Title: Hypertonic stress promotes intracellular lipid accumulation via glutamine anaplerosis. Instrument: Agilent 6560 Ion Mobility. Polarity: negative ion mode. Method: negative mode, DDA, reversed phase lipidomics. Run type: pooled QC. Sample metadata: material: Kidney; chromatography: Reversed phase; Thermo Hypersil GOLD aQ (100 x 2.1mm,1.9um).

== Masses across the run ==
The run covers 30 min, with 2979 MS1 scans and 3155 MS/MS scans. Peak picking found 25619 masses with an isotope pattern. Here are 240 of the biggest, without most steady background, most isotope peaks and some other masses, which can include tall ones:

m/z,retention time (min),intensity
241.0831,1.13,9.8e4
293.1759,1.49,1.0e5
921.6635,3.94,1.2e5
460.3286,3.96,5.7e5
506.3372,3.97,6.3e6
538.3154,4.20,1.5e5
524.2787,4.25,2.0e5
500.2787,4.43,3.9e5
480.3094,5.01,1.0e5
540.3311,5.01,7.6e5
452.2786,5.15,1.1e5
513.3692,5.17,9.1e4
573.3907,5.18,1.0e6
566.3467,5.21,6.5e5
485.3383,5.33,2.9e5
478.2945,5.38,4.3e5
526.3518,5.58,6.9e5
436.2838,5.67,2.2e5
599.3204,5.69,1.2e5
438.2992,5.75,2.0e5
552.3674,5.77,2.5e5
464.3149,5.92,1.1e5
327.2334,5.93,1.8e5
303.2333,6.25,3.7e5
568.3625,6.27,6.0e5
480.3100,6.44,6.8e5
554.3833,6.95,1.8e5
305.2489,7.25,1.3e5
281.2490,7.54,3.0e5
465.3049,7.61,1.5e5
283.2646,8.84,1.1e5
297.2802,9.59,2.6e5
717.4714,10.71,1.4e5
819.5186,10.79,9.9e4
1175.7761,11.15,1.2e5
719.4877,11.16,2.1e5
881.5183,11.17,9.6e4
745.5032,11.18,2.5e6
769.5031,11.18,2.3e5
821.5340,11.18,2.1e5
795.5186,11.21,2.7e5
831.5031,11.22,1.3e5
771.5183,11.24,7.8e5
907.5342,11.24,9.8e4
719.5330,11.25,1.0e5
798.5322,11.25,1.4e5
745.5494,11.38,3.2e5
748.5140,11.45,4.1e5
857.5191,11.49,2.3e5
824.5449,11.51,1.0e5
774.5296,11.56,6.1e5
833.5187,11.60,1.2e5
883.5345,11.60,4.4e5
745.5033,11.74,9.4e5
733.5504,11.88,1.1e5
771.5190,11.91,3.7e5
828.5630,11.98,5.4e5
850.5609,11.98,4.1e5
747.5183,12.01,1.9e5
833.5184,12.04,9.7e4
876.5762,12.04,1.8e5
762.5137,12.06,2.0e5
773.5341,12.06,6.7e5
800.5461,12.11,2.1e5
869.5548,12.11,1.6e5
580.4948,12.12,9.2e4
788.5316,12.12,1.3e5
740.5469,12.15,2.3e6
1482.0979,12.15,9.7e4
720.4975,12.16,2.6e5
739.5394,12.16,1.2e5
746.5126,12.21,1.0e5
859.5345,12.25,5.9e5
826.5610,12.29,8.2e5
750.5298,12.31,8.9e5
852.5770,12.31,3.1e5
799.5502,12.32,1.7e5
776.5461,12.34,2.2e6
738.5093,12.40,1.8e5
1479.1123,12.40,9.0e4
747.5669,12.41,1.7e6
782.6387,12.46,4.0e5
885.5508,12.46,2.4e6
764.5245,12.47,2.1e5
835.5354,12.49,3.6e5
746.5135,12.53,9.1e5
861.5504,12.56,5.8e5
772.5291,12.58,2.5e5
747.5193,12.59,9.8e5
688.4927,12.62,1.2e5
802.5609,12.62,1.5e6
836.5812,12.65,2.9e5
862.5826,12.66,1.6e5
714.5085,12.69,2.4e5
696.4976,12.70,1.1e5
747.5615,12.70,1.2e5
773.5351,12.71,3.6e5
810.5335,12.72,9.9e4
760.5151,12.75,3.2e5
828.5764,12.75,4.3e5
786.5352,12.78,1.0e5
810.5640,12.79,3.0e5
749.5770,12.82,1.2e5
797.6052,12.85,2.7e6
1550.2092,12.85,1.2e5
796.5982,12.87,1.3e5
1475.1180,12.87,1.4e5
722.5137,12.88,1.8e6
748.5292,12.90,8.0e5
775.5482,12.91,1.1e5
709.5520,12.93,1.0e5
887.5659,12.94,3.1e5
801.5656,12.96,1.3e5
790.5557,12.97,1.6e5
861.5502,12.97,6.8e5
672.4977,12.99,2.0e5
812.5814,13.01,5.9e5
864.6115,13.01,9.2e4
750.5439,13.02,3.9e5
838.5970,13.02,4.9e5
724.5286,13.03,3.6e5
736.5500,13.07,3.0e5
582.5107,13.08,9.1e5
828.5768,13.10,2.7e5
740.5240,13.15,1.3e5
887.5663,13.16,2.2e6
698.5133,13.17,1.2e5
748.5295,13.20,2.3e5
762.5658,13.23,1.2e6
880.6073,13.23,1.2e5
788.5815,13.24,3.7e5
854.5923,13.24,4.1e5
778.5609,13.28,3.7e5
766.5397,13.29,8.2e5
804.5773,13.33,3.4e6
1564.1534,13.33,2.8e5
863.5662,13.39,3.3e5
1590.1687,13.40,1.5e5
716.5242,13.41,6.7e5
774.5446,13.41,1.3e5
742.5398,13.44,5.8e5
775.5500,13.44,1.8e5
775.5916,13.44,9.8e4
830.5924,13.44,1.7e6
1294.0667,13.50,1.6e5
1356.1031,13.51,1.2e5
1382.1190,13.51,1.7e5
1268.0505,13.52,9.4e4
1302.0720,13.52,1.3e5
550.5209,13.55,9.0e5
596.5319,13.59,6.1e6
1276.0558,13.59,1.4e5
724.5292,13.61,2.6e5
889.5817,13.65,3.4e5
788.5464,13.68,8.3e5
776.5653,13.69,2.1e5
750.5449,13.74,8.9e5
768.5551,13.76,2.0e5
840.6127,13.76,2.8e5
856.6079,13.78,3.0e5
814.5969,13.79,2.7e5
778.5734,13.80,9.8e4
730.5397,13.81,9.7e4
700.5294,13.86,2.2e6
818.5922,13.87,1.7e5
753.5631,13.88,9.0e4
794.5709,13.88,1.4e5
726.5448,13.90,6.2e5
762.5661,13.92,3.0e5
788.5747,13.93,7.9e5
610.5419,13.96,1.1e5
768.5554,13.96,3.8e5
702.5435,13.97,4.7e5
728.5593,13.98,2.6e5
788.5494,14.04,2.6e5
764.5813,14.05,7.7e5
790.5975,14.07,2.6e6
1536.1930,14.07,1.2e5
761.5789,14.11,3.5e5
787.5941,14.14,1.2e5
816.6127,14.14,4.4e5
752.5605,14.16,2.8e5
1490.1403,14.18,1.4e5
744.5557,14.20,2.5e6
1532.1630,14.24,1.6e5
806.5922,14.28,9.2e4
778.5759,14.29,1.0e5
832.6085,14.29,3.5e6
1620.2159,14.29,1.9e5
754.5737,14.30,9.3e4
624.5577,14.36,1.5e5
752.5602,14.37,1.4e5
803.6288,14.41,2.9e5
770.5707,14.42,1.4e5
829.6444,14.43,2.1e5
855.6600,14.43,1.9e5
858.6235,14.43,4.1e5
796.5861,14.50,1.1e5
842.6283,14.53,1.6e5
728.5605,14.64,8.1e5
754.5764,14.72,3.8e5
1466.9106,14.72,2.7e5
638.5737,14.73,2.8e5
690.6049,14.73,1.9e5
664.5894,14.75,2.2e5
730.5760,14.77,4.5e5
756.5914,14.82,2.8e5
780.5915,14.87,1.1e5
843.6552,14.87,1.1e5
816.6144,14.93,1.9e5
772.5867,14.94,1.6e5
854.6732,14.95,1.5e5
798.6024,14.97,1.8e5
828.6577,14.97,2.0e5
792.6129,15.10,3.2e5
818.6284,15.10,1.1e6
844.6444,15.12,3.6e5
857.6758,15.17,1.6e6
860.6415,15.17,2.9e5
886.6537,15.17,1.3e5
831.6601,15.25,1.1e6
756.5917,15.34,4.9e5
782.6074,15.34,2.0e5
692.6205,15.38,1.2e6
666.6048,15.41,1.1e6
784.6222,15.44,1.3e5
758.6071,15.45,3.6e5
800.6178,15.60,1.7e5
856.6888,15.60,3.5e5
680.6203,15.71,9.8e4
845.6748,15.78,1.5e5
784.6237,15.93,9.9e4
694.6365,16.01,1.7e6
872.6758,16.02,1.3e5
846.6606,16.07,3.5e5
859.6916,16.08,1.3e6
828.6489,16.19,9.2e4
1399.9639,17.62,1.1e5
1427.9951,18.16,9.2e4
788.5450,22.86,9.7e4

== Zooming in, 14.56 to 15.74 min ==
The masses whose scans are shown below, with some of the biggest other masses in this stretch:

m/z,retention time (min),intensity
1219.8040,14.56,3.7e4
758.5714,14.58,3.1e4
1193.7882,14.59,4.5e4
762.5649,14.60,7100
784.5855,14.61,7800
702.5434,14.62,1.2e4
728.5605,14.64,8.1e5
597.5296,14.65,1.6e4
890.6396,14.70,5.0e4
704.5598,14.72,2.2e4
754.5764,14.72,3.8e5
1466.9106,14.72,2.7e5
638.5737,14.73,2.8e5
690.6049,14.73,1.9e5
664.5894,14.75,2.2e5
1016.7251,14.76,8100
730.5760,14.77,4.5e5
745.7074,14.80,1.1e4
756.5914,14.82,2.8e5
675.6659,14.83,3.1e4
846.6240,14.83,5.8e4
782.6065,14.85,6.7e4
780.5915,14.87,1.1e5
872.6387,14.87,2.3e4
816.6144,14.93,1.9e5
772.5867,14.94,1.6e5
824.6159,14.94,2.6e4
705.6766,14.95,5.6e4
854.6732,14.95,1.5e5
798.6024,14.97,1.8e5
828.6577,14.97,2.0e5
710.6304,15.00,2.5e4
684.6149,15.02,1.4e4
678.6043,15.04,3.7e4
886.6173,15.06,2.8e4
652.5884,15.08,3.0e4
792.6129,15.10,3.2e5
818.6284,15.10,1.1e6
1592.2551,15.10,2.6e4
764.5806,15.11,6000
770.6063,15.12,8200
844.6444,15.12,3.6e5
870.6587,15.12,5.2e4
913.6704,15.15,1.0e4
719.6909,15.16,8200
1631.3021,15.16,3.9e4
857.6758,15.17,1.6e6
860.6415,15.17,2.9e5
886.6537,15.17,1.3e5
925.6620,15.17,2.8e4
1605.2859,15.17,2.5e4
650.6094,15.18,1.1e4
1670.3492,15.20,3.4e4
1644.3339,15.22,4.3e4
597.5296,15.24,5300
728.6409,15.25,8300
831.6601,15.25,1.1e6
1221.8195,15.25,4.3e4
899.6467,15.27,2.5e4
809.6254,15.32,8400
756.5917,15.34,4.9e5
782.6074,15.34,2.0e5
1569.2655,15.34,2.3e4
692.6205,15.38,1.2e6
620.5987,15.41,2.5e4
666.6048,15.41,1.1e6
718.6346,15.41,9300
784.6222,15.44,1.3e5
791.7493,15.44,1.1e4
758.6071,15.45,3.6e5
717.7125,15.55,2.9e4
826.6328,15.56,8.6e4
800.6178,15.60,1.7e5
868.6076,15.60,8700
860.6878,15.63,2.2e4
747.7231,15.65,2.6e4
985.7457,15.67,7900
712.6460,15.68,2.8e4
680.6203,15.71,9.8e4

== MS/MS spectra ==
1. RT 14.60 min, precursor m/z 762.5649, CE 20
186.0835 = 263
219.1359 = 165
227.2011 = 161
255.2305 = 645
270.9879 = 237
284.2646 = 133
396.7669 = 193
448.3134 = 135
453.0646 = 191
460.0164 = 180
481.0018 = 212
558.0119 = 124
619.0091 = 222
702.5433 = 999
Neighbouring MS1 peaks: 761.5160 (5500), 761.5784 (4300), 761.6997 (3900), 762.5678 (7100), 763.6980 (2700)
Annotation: Best ion formula, uncertain: C41H81NO9P-.

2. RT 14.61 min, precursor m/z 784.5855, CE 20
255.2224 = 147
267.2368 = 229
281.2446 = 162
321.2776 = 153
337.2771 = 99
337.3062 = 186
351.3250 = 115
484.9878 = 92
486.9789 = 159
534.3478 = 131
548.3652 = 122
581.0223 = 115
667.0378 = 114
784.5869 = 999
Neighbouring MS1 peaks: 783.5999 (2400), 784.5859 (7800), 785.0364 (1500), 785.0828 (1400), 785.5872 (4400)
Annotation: Best ion formula, uncertain: C44H83NO8P-. A better scan would help confirm this.

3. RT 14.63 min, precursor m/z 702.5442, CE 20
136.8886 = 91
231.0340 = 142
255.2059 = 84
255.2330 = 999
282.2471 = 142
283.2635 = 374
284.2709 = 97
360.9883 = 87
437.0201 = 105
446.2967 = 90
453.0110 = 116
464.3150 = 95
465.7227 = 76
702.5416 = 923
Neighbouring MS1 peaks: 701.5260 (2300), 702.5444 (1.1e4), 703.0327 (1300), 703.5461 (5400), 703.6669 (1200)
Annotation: Likely the lipid PE O-34:1 (C39H78NO7P, [M-H]-).
Peak assignments:
  702.5416 = precursor
  283.2635 = C18H35O2-
  255.2330 = C16H31O2-

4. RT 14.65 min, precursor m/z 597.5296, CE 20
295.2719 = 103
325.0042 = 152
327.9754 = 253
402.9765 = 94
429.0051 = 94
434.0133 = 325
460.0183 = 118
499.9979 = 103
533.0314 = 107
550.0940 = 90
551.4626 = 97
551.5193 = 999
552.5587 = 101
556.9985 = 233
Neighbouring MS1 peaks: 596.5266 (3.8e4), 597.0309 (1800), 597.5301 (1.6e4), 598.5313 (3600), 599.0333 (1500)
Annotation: Best ion formula, uncertain: C36H70NO5-. The selected precursor is its M+1 isotope peak.

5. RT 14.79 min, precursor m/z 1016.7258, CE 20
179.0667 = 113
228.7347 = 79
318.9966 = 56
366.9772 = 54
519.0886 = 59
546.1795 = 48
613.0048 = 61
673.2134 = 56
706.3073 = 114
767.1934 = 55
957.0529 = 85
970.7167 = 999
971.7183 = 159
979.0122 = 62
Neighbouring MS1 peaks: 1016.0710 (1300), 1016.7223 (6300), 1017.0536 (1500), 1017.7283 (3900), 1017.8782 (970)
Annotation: Best ion formula, uncertain: C55H102NO15-. Likely class: Sphingolipids.
Peak assignments:
  970.7167 = C54H100NO13-
  366.9772 = C10H7O15-

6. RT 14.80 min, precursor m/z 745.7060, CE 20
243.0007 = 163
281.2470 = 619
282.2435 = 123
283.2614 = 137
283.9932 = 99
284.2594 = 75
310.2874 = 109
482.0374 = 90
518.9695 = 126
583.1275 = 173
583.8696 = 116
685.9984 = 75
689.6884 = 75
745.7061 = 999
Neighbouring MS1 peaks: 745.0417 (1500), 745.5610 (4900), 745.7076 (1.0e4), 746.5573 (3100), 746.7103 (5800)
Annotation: Candidate ion formulas, none certain: C49H93O4-, score 0.39; C44H93N2O6-, score 0.11.

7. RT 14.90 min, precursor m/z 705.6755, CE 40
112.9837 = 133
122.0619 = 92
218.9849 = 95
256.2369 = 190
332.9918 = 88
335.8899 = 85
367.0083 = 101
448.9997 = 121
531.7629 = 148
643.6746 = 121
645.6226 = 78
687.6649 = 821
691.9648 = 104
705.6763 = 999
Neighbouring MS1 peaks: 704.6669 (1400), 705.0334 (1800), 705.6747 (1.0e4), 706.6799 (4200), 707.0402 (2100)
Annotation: Candidate ion formulas, none certain: C46H89O4-, score 0.90. The first would be C46H90O4 as [M-H]-. Assuming C46H89O4-: assigned product ions: 687.6649 C46H87O3-, 643.6746 C45H87O-.

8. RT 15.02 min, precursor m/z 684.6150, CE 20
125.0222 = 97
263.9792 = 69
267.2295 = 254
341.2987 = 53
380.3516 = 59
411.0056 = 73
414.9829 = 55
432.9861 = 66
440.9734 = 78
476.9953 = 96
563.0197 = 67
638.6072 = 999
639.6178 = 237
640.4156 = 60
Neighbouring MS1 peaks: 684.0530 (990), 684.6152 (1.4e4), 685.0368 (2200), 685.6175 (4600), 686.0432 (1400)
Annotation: Composition C41H82NO6-; not identified further.
Peak assignments:
  638.6072 = C40H80NO4-
  380.3516 = C24H46NO2-

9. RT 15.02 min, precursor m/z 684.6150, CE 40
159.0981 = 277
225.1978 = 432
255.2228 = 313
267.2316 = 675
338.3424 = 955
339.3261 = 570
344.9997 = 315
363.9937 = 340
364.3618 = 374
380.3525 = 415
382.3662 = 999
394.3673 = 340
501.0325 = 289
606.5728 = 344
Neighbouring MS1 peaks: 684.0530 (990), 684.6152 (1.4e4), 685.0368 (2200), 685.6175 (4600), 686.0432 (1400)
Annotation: Composition C41H82NO6-; not identified further.

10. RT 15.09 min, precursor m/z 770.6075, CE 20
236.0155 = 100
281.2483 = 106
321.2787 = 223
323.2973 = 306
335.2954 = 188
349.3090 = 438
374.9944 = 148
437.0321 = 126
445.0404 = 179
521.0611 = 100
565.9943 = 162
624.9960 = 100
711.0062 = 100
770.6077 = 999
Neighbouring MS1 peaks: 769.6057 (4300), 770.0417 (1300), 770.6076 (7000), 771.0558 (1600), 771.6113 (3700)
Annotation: Likely the lipid PC O-36:2 (C44H86NO7P, [M-H]-).

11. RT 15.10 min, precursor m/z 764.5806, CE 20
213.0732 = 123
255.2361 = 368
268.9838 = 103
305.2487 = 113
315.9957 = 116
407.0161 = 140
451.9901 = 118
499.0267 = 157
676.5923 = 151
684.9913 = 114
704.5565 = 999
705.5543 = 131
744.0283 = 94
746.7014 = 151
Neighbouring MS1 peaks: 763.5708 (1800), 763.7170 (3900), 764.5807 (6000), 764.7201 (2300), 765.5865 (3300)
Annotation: Best ion formula, uncertain: C41H83NO9P-. The spectrum may be mixed.

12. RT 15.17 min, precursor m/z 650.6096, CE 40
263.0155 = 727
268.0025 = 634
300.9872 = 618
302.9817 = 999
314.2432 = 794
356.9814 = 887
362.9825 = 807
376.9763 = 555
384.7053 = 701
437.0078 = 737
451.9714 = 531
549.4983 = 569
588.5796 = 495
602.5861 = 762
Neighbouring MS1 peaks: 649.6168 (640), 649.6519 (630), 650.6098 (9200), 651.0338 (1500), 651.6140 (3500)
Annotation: Best ion formula, uncertain: C41H80NO4-. Some main peaks are unassigned, so the spectrum may be mixed.

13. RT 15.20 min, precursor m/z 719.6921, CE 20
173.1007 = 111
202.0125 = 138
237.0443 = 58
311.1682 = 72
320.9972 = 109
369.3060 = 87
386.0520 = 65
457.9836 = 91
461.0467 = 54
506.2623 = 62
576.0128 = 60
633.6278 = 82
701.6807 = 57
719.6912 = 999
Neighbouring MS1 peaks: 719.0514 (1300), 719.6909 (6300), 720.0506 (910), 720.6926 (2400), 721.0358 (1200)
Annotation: Best ion formula, uncertain: C47H91O4-.

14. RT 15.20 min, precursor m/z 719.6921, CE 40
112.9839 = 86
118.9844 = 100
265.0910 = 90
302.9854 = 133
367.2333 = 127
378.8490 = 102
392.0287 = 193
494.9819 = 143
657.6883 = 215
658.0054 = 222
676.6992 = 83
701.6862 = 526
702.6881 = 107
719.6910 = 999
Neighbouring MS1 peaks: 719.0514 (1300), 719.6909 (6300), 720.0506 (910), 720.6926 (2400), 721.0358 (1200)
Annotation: Best ion formula, uncertain: C47H91O4-.

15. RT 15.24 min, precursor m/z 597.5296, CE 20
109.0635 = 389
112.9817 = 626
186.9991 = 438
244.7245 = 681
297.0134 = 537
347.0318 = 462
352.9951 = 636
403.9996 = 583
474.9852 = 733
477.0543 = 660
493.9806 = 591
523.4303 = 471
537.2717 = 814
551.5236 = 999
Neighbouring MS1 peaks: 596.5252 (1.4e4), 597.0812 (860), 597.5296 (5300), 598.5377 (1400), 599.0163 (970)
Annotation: Best ion formula, uncertain: C36H70NO5-. The selected precursor is its M+1 isotope peak.

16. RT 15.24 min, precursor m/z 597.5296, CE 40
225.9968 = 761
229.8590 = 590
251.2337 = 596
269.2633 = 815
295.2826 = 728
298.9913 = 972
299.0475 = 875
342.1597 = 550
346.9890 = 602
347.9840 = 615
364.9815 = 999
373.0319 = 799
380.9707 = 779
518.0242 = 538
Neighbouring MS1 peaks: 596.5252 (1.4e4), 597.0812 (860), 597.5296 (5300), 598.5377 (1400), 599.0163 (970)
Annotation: Composition C36H70NO5-; not identified further. The selected precursor is its M+1 isotope peak.

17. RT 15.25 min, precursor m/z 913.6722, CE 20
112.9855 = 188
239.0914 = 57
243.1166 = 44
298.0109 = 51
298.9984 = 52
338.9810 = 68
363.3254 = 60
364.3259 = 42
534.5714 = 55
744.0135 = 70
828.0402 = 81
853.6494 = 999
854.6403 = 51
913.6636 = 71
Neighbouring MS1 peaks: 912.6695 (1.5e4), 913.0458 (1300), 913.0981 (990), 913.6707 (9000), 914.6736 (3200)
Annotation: Composition C51H95NO10P-; not identified further. The selected precursor is its M+1 isotope peak.

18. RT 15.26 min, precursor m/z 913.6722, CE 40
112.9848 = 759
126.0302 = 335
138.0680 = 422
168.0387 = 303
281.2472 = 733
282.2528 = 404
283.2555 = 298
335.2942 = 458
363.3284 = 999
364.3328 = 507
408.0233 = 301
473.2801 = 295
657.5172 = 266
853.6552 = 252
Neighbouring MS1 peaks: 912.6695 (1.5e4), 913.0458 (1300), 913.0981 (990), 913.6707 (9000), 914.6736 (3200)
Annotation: Composition C51H95NO10P-; not identified further. The selected precursor is its M+1 isotope peak.

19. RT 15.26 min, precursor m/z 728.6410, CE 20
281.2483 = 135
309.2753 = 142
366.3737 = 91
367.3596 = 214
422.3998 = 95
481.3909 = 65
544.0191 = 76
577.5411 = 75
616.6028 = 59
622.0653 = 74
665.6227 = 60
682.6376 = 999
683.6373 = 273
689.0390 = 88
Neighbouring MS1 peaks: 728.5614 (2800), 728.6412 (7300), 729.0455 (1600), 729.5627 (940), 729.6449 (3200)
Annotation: Best ion formula, uncertain: C43H86NO7-. A better scan would help confirm this.

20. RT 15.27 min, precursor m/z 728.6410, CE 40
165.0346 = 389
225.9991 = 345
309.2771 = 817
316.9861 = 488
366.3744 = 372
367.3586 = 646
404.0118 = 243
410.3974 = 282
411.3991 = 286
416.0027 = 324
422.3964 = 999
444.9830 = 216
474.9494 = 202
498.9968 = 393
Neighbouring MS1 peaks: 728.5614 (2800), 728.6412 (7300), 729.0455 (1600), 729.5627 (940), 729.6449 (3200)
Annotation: Best ion formula, uncertain: C43H86NO7-.

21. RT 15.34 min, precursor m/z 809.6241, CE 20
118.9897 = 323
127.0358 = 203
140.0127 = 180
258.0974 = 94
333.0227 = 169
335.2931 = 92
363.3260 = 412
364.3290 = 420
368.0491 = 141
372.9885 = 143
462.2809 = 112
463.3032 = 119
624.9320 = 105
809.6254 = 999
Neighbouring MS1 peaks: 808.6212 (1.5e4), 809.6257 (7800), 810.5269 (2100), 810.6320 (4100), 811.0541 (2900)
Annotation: Best ion formula, uncertain: C47H87NO7P-. The selected precursor is its M+1 isotope peak.

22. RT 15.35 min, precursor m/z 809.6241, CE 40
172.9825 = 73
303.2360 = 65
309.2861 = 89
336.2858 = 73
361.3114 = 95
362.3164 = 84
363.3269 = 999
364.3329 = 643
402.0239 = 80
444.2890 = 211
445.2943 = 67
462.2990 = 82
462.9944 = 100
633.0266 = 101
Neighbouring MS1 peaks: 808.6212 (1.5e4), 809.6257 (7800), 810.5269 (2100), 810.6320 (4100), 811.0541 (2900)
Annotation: A weak lead: PE O-42:4, C47H88NO7P, [M-H]-. The selected precursor is its M+1 isotope peak.

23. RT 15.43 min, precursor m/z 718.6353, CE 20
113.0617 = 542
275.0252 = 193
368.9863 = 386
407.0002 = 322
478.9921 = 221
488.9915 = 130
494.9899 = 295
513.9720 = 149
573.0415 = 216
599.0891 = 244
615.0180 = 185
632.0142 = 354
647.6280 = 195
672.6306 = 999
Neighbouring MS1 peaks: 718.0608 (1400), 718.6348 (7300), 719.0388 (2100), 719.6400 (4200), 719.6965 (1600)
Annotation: Best ion formula, uncertain: C45H84NO5-. Some main peaks are unassigned, so the spectrum may be mixed.

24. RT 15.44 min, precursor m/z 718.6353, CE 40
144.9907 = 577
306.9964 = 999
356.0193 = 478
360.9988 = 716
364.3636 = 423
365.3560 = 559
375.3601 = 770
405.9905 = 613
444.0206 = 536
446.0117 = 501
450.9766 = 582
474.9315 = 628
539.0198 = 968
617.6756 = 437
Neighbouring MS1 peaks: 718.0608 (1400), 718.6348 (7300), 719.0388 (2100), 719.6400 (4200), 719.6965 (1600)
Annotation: Best ion formula, uncertain: C45H84NO5-. A better scan would help confirm this. Some main peaks are unassigned, so the spectrum may be mixed.

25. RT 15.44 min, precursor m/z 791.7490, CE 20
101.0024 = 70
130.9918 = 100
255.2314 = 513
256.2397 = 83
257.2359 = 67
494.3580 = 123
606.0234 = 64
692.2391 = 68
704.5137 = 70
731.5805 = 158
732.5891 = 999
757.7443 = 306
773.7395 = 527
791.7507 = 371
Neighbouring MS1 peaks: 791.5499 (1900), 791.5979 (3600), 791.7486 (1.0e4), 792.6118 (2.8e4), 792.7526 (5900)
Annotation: Best ion formula, uncertain: C51H99O5-.

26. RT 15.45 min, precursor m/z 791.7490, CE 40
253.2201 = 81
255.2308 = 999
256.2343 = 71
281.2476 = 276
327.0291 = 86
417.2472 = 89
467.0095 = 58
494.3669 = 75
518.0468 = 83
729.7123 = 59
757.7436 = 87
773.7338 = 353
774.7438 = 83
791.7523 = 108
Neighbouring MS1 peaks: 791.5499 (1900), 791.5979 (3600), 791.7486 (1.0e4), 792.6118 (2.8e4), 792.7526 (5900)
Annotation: Best ion formula, uncertain: C51H99O5-.

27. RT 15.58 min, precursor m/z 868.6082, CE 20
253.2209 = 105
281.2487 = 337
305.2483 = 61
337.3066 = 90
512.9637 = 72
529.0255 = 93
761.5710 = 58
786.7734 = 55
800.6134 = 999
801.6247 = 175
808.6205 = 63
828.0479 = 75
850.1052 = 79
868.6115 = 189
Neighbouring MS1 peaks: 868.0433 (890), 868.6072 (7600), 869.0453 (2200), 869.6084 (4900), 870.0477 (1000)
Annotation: A weak lead: PE 42:4, C47H86NO8P, [M+HCOO]-.
Peak assignments:
  868.6115 = precursor
  305.2483 = C20H33O2-
  281.2487 = C18H33O2-

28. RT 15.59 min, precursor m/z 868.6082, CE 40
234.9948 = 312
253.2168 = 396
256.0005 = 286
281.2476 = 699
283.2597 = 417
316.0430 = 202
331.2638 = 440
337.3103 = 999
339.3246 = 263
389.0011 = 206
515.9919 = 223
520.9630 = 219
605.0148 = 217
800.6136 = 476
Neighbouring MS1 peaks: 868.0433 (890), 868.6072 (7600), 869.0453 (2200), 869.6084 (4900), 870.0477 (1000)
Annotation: Best ion formula, uncertain: C48H87NO10P-.

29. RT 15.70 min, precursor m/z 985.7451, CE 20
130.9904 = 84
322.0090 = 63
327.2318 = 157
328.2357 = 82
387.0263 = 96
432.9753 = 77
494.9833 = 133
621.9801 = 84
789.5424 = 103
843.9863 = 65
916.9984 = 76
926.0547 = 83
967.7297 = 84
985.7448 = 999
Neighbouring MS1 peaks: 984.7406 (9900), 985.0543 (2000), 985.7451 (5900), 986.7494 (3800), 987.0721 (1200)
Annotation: Best ion formula, uncertain: C59H103NO8P-. The selected precursor is its M+1 isotope peak. The spectrum may be mixed.

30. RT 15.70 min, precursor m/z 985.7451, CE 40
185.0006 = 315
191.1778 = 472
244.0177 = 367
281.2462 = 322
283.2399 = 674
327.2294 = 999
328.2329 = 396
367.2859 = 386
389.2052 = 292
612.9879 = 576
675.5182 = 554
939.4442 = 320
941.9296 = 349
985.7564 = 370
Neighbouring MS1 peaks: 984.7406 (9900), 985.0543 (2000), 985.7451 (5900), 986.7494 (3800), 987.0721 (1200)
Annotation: Best ion formula, uncertain: C59H103NO8P-. The selected precursor is its M+1 isotope peak. The spectrum may be mixed.

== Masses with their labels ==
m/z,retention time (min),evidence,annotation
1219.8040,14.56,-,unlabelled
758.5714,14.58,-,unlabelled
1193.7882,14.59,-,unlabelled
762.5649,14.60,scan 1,tentatively C41H81NO9P-
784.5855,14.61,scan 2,tentatively C44H83NO8P-
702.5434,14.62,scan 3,"likely PE O-34:1, C39H78NO7P [M-H]-"
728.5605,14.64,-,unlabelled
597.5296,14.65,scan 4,perhaps an isotope peak of C36H70NO5-
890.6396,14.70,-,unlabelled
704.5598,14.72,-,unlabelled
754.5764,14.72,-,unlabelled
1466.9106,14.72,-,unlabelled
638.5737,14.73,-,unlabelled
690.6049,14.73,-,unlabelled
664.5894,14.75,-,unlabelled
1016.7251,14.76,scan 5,tentatively C55H102NO15-
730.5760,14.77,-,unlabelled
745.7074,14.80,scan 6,unlabelled
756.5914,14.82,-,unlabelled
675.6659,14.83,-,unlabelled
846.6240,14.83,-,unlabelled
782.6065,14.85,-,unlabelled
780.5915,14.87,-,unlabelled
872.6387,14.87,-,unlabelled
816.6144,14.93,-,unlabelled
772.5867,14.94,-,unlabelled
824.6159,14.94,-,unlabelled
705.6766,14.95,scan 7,unlabelled
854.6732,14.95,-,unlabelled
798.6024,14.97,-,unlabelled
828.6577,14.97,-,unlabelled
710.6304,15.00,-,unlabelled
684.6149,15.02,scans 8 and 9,C41H82NO6-
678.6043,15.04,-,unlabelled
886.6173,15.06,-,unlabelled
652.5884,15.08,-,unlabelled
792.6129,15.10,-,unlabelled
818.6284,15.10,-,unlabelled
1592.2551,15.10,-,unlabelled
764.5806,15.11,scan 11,tentatively C41H83NO9P- (the spectrum may be mixed)
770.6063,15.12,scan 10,"likely PC O-36:2, C44H86NO7P [M-H]-"
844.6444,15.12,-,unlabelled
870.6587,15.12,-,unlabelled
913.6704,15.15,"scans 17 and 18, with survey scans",probably an isotope peak of 912.6674
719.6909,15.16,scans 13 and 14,tentatively C47H91O4-
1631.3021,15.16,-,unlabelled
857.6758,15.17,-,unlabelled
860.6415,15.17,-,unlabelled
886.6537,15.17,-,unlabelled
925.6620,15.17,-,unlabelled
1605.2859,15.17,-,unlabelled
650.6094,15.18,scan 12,tentatively C41H80NO4- (the spectrum may be mixed)
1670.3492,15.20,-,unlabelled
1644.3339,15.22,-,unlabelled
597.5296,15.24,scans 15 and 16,perhaps an isotope peak of C36H70NO5-
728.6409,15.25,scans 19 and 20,tentatively C43H86NO7-
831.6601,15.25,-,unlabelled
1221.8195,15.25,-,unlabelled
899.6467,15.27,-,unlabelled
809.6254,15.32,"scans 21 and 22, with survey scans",probably an isotope peak of 808.6221
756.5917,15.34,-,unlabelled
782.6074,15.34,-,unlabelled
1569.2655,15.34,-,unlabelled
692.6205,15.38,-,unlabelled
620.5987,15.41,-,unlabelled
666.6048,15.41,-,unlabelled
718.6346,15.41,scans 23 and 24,tentatively C45H84NO5- (the spectrum may be mixed)
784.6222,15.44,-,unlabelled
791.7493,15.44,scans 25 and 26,tentatively C51H99O5-
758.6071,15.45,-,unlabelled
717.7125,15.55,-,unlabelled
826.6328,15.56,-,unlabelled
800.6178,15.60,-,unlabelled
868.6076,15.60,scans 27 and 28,"tentatively PE 42:4, C47H86NO8P [M+HCOO]-"
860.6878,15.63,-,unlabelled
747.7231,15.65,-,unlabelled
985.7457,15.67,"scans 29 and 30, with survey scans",probably an isotope peak of 984.7408
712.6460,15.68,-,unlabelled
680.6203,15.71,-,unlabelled